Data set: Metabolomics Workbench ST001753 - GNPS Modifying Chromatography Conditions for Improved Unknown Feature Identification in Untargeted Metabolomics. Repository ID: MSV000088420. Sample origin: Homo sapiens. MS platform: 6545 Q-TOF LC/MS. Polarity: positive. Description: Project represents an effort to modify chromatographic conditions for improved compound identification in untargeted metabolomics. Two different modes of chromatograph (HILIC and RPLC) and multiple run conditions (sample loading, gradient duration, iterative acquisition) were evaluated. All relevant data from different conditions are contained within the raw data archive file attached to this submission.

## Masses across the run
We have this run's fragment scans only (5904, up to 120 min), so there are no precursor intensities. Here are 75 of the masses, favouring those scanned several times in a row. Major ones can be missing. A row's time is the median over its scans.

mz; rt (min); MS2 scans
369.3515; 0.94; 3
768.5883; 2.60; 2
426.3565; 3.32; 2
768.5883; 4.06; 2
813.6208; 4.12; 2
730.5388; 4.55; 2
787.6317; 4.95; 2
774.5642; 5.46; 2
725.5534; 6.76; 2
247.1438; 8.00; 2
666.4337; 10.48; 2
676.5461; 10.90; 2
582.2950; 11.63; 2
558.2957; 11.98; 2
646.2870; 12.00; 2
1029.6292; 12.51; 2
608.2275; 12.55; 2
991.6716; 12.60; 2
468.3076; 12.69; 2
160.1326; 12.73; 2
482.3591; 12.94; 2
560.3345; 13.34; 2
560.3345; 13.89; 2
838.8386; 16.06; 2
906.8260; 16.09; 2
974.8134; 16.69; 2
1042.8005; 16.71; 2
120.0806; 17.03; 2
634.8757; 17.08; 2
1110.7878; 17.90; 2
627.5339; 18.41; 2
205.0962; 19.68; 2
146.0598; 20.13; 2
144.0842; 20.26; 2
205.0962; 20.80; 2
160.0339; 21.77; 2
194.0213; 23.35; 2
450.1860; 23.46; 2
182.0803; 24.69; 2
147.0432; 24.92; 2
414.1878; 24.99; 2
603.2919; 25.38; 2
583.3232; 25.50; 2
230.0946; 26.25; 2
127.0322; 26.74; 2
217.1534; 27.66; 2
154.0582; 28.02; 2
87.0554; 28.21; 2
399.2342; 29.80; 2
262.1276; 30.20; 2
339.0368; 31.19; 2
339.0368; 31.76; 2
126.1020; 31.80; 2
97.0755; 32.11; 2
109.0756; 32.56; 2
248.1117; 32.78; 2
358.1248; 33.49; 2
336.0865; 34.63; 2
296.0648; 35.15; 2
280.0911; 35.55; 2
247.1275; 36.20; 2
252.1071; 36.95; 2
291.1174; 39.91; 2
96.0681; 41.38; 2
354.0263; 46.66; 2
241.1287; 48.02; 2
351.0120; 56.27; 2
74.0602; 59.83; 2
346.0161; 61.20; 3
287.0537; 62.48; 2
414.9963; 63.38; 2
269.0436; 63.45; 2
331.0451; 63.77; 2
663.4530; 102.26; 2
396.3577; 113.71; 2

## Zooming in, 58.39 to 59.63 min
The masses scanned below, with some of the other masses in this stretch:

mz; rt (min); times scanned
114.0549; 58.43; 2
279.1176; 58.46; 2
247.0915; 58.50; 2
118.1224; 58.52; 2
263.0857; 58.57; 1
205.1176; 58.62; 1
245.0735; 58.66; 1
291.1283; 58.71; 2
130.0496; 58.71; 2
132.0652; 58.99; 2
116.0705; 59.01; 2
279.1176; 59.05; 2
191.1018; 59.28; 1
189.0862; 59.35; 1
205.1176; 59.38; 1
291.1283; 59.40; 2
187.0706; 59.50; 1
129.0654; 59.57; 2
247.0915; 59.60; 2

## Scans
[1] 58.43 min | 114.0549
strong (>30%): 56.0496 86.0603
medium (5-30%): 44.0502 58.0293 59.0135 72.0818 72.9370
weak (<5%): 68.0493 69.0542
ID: Composition C5H8NO2+; not identified further. Estimated probability 0.91.
Peak assignments: 44.0502 C2H6N+ (loss of C3H2O2); 56.0496 C3H6N+ (loss of C2H2O2); 58.0293 C2H4NO+ (loss of C3H4O); 59.0135 C2H3O2+ (loss of C3H5N); 86.0603 C4H8NO+ (loss of CO)

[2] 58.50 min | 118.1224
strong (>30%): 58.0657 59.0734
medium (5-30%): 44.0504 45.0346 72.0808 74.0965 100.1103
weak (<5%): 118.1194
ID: Composition C6H16NO+; not identified further. Estimated probability 1.00. Class: Organonitrogen compounds.
Peak assignments: 44.0504 C2H6N+ (loss of C4H10O); 45.0346 C2H5O+ (loss of C4H11N); 58.0657 C3H8N+ (loss of C3H8O); 72.0808 C4H10N+ (loss of C2H6O); 74.0965 C4H12N+ (loss of C2H4O)

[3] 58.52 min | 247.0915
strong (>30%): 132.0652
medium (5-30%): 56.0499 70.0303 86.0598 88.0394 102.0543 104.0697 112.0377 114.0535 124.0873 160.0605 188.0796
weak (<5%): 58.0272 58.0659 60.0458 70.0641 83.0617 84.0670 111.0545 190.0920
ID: Composition C9H15N2O6+; not identified further. Estimated probability 1.00. Class: Carboxylic acids and derivatives.
Ranked candidates: O=C(O)CN(CO)CCN(CC(=O)O)CC(=O)O as [M+H-H2O]+, p=0.17; C=[N+](CCN(CC(=O)O)CC(=O)O)CC(=O)O as [M]+, p=0.06; something else, p=0.77
Peak assignments: 56.0499 C3H6N+ (loss of C6H9NO6); 86.0598 C4H8NO+ (loss of C5H7NO5); 88.0394 C3H6NO2+ (loss of C6H9NO4); 102.0543 C4H8NO2+ (loss of C5H7NO4); 104.0697 C4H10NO2+ (loss of C5H5NO4); 132.0652 C5H10NO3+ (loss of C4H5NO3); 160.0605 C6H10NO4+ (loss of C3H5NO2)

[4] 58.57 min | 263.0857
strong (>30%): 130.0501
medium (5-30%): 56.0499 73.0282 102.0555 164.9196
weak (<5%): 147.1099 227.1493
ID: Likely formula C9H14N2O7 ([M+H]+, ion C9H15N2O7+). Estimated probability 0.95. Class: Carboxylic acids and derivatives.
Ranked candidates for C9H14N2O7 [M+H]+: O=CN(CCN(CC(=O)O)CC(=O)O)CC(=O)O (in silico), p=0.21; something else, p=0.79
Peak assignments: 56.0499 C3H6N+; 73.0282 C3H5O2+ (loss of C6H10N2O5); 102.0555 C4H8NO2+ (loss of C5H7NO5); 130.0501 C5H8NO3+ (loss of C4H7NO4)

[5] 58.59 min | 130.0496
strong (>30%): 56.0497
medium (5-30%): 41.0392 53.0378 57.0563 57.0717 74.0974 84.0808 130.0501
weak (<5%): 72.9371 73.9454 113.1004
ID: Composition C5H8NO3+; not identified further. Estimated probability 1.00. Class: Carboxylic acids and derivatives. May be an in-source fragment.
Peak assignments: 41.0392 C3H5+ (loss of C2H3NO3); 53.0378 C4H5+ (loss of CH3NO3); 56.0497 C3H6N+ (loss of C2H2O3); 130.0501 C5H8NO3+ precursor

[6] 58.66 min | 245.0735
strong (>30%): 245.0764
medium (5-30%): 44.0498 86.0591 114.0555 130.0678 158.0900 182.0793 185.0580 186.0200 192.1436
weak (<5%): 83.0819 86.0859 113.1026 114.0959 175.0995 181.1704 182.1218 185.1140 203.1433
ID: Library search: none. Formula: undetermined. Small ions: 114.0555 C5H8NO2+, 86.0591 C4H8NO+, 44.0498 C2H6N+.

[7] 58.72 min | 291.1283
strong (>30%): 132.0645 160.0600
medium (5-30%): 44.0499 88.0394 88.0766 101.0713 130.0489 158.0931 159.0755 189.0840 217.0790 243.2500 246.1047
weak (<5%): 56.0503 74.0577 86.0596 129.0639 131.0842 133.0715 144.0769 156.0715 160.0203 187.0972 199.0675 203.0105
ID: Likely formula C10H18N4O6 ([M+H]+, ion C10H19N4O6+). Estimated probability 0.97. Class: Carboxylic acids and derivatives.
Ranked candidates for C10H18N4O6 [M+H]+: NC(=O)CN(CCN(CC(=O)O)CC(=O)O)CC(N)=O, p=0.50; NC(=O)CN(CCN(CC(N)=O)CC(=O)O)CC(=O)O, p=0.15; NC(=O)CN(CCN(CNC=O)CC(=O)O)COC=O, p=0.04; something else, p=0.31
Peak assignments: 44.0499 C2H6N+; 56.0503 C3H6N+; 86.0596 C4H8NO+; 88.0394 C3H6NO2+; 88.0766 C4H10NO+; 101.0713 C4H9N2O+ (loss of C6H10N2O5); 130.0489 C5H8NO3+ (loss of C5H11N3O3); 132.0645 C5H10NO3+ (loss of C5H9N3O3); 158.0931 C6H12N3O2+ (loss of C4H7NO4); 159.0755 C6H11N2O3+ (loss of C4H8N2O3); 160.0600 C6H10NO4+ (loss of C4H9N3O2)

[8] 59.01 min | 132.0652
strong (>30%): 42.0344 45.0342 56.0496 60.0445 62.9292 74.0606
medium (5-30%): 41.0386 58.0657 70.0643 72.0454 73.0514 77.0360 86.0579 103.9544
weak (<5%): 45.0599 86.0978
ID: Composition C5H10NO3+; not identified further. Estimated probability 0.95.
Peak assignments: 41.0386 C3H5+ (loss of C2H5NO3); 42.0344 C2H4N+ (loss of C3H6O3); 45.0342 C2H5O+ (loss of C3H5NO2); 56.0496 C3H6N+ (loss of C2H4O3); 58.0657 C3H8N+ (loss of C2H2O3); 60.0445 C2H6NO+ (loss of C3H4O2); 70.0643 C4H8N+ (loss of CH2O3); 72.0454 C3H6NO+ (loss of C2H4O2); 74.0606 C3H8NO+ (loss of C2H2O2)

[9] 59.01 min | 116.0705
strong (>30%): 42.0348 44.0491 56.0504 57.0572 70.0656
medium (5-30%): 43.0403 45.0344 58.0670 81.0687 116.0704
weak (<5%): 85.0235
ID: Level 3: related to the [M+H]+ ion of 1-(dimethylamino)cyclopropanecarboxylic acid, CN(C)C1(C(=O)O)CC1, with -CH2 (-14.0157 Da). Formula C5H9NO2, [M+H]+. Reads as one CH2 fewer (demethylated form or lower homolog). Treat the relationship as a lead only.
Peak assignments: 42.0348 C2H4N+ (loss of C3H6O2); 44.0491 C2H6N+ (loss of C3H4O2); 56.0504 C3H6N+ (loss of C2H4O2); 70.0656 C4H8N+ (loss of CH2O2); 116.0704 C5H10NO2+ precursor

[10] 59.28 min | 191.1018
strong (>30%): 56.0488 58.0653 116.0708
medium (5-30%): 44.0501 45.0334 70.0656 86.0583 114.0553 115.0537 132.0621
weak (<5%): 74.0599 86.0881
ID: Likely formula C7H14N2O4 ([M+H]+, ion C7H15N2O4+). Estimated probability 0.94. Class: Carboxylic acids and derivatives.
Peak assignments: 44.0501 C2H6N+ (loss of C5H9NO4); 45.0334 C2H5O+ (loss of C5H10N2O3); 56.0488 C3H6N+ (loss of C4H9NO4); 58.0653 C3H8N+ (loss of C4H7NO4); 70.0656 C4H8N+ (loss of C3H7NO4); 74.0599 C3H8NO+ (loss of C4H7NO3); 114.0553 C5H8NO2+ (loss of C2H7NO2); 116.0708 C5H10NO2+ (loss of C2H5NO2)

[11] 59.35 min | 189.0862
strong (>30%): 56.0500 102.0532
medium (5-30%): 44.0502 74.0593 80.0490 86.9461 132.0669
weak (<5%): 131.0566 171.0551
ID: Composition C7H13N2O4+; not identified further. Estimated probability 1.00. Class: Carboxylic acids and derivatives. May be an in-source fragment.
Peak assignments: 44.0502 C2H6N+ (loss of C5H7NO4); 56.0500 C3H6N+ (loss of C4H7NO4); 74.0593 C3H8NO+ (loss of C4H5NO3); 80.0490 C5H6N+ (loss of C2H7NO4)

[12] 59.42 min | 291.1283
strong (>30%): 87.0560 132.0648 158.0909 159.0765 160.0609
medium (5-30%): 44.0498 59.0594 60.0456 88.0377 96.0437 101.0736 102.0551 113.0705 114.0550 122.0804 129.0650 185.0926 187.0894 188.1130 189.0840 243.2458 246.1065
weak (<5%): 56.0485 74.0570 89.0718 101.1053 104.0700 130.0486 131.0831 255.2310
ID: Tentatively NC(=O)CN(CCN(CC(=O)O)CC(=O)O)CC(N)=O or a related isomer (C10H18N4O6, [M+H]+). Estimated probability 0.50. Class: Carboxylic acids and derivatives.
Ranked candidates for C10H18N4O6 [M+H]+: NC(=O)CN(CCN(CC(=O)O)CC(=O)O)CC(N)=O, p=0.32; NC(=O)CN(CCN(CC(N)=O)CC(=O)O)CC(=O)O, p=0.15; NC(=O)CN(CCN(CNC=O)CC(=O)O)COC=O, p=0.04; something else, p=0.49
Peak assignments: 44.0498 C2H6N+; 59.0594 C2H7N2+; 60.0456 C2H6NO+; 87.0560 C3H7N2O+; 96.0437 C5H6NO+ (loss of C5H13N3O5); 102.0551 C4H8NO2+ (loss of C6H11N3O4); 104.0700 C4H10NO2+ (loss of C6H9N3O4); 113.0705 C5H9N2O+ (loss of C5H10N2O5); 114.0550 C5H8NO2+ (loss of C5H11N3O4); 122.0804 C4H12NO3+ (loss of C6H7N3O3); 129.0650 C5H9N2O2+ (loss of C5H10N2O4); 132.0648 C5H10NO3+ (loss of C5H9N3O3); 159.0765 C6H11N2O3+ (loss of C4H8N2O3); 160.0609 C6H10NO4+ (loss of C4H9N3O2); 185.0926 C8H13N2O3+ (loss of C2H6N2O3); 246.1065 C9H16N3O5+ (loss of CH3NO)

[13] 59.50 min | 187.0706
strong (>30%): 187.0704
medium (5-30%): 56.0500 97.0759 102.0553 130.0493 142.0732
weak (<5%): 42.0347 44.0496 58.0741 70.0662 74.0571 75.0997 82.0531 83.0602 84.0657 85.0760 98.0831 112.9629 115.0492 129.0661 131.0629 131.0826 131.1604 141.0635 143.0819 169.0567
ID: Composition C7H11N2O4+; not identified further. Estimated probability 0.99. Class: Carboxylic acids and derivatives.
Peak assignments: 42.0347 C2H4N+ (loss of C5H7NO4); 44.0496 C2H6N+ (loss of C5H5NO4); 56.0500 C3H6N+ (loss of C4H5NO4); 70.0662 C4H8N+ (loss of C3H3NO4); 83.0602 C4H7N2+ (loss of C3H4O4); 85.0760 C4H9N2+ (loss of C3H2O4); 97.0759 C5H9N2+ (loss of C2H2O4); 102.0553 C4H8NO2+ (loss of C3H3NO2); 129.0661 C5H9N2O2+ (loss of C2H2O2); 130.0493 C5H8NO3+ (loss of C2H3NO); 131.0826 C5H11N2O2+ (loss of C2O2); 143.0819 C6H11N2O2+ (loss of CO2); 187.0704 C7H11N2O4+ precursor

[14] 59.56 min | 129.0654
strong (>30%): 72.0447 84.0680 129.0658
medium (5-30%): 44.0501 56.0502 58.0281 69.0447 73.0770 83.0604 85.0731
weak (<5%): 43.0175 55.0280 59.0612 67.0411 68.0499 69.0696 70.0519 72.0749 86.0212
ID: Likely formula C5H8N2O2 ([M+H]+, ion C5H9N2O2+). Estimated probability 0.96. Class: Carboxylic acids and derivatives.
Ranked candidates for C5H8N2O2 [M+H]+: 2-(4,5-dihydroimidazol-1-yl)acetic acid, O=C(O)CN1C=NCC1 (in silico), p=0.13; 1,2,3,6-tetrahydropyrazine-5-carboxylic acid, O=C(O)C1=NCCNC1, p=0.05; 3-methyl-4,5-dihydroimidazole-4-carboxylic acid, CN1C=NCC1C(=O)O, p=0.04; 1-methyl-4,5-dihydroimidazole-4-carboxylic acid, CN1C=NC(C(=O)O)C1, p=0.04; something else, p=0.74
Peak assignments: 44.0501 C2H6N+ (loss of C3H3NO2); 55.0280 C2H3N2+ (loss of C3H6O2); 56.0502 C3H6N+ (loss of C2H3NO2); 58.0281 C2H4NO+ (loss of C3H5NO); 59.0612 C2H7N2+ (loss of C3H2O2); 69.0447 C3H5N2+ (loss of C2H4O2); 72.0447 C3H6NO+ (loss of C2H3NO); 73.0770 C3H9N2+ (loss of C2O2); 83.0604 C4H7N2+ (loss of CH2O2); 129.0658 C5H9N2O2+ precursor

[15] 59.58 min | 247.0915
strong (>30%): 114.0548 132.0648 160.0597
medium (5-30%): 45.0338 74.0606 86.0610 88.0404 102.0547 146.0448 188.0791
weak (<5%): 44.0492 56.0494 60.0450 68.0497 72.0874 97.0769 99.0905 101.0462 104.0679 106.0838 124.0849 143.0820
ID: Composition C9H15N2O6+; not identified further. Estimated probability 1.00. Class: Carboxylic acids and derivatives.
Ranked candidates: O=C(O)CN(CO)CCN(CC(=O)O)CC(=O)O as [M+H-H2O]+, p=0.17; C=[N+](CCN(CC(=O)O)CC(=O)O)CC(=O)O as [M]+, p=0.06; something else, p=0.77
Peak assignments: 45.0338 C2H5O+; 60.0450 C2H6NO+ (loss of C7H9NO5); 74.0606 C3H8NO+ (loss of C6H7NO5); 86.0610 C4H8NO+ (loss of C5H7NO5); 88.0404 C3H6NO2+ (loss of C6H9NO4); 97.0769 C5H9N2+ (loss of C4H6O6); 102.0547 C4H8NO2+ (loss of C5H7NO4); 114.0548 C5H8NO2+ (loss of C4H7NO4); 132.0648 C5H10NO3+ (loss of C4H5NO3); 143.0820 C6H11N2O2+ (loss of C3H4O4); 146.0448 C5H8NO4+ (loss of C4H7NO2); 160.0597 C6H10NO4+ (loss of C3H5NO2)

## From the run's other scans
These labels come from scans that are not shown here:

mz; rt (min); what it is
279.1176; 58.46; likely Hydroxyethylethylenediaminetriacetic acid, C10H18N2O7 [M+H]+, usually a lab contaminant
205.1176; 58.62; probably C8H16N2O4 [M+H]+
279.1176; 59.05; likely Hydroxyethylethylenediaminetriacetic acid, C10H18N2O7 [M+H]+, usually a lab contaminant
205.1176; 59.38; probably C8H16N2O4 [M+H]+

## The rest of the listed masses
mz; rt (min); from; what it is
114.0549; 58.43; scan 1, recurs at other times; C5H8NO2+ (perhaps background, or a peak's tail)
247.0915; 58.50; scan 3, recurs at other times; C9H15N2O6+ (perhaps background, or a peak's tail)
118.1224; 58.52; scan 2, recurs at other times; C6H16NO+ (perhaps background, or a peak's tail)
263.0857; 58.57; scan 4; probably C9H14N2O7 [M+H]+
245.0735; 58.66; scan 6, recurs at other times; unlabelled (perhaps background, or a peak's tail)
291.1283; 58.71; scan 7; probably C10H18N4O6 [M+H]+
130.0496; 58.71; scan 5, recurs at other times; C5H8NO3+ (perhaps background, or a peak's tail)
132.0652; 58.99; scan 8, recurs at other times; C5H10NO3+ (perhaps background, or a peak's tail)
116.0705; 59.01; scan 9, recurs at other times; probably C5H9NO2 [M+H]+ (perhaps background, or a peak's tail)
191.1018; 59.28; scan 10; probably C7H14N2O4 [M+H]+
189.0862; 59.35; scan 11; C7H13N2O4+
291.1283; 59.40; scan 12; tentatively NC(=O)CN(CCN(CC(=O)O)CC(=O)O)CC(N)=O or an isomer, C10H18N4O6 [M+H]+
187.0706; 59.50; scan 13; C7H11N2O4+
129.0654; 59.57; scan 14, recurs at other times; probably C5H8N2O2 [M+H]+ (perhaps background, or a peak's tail)
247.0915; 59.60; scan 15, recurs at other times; C9H15N2O6+ (perhaps background, or a peak's tail)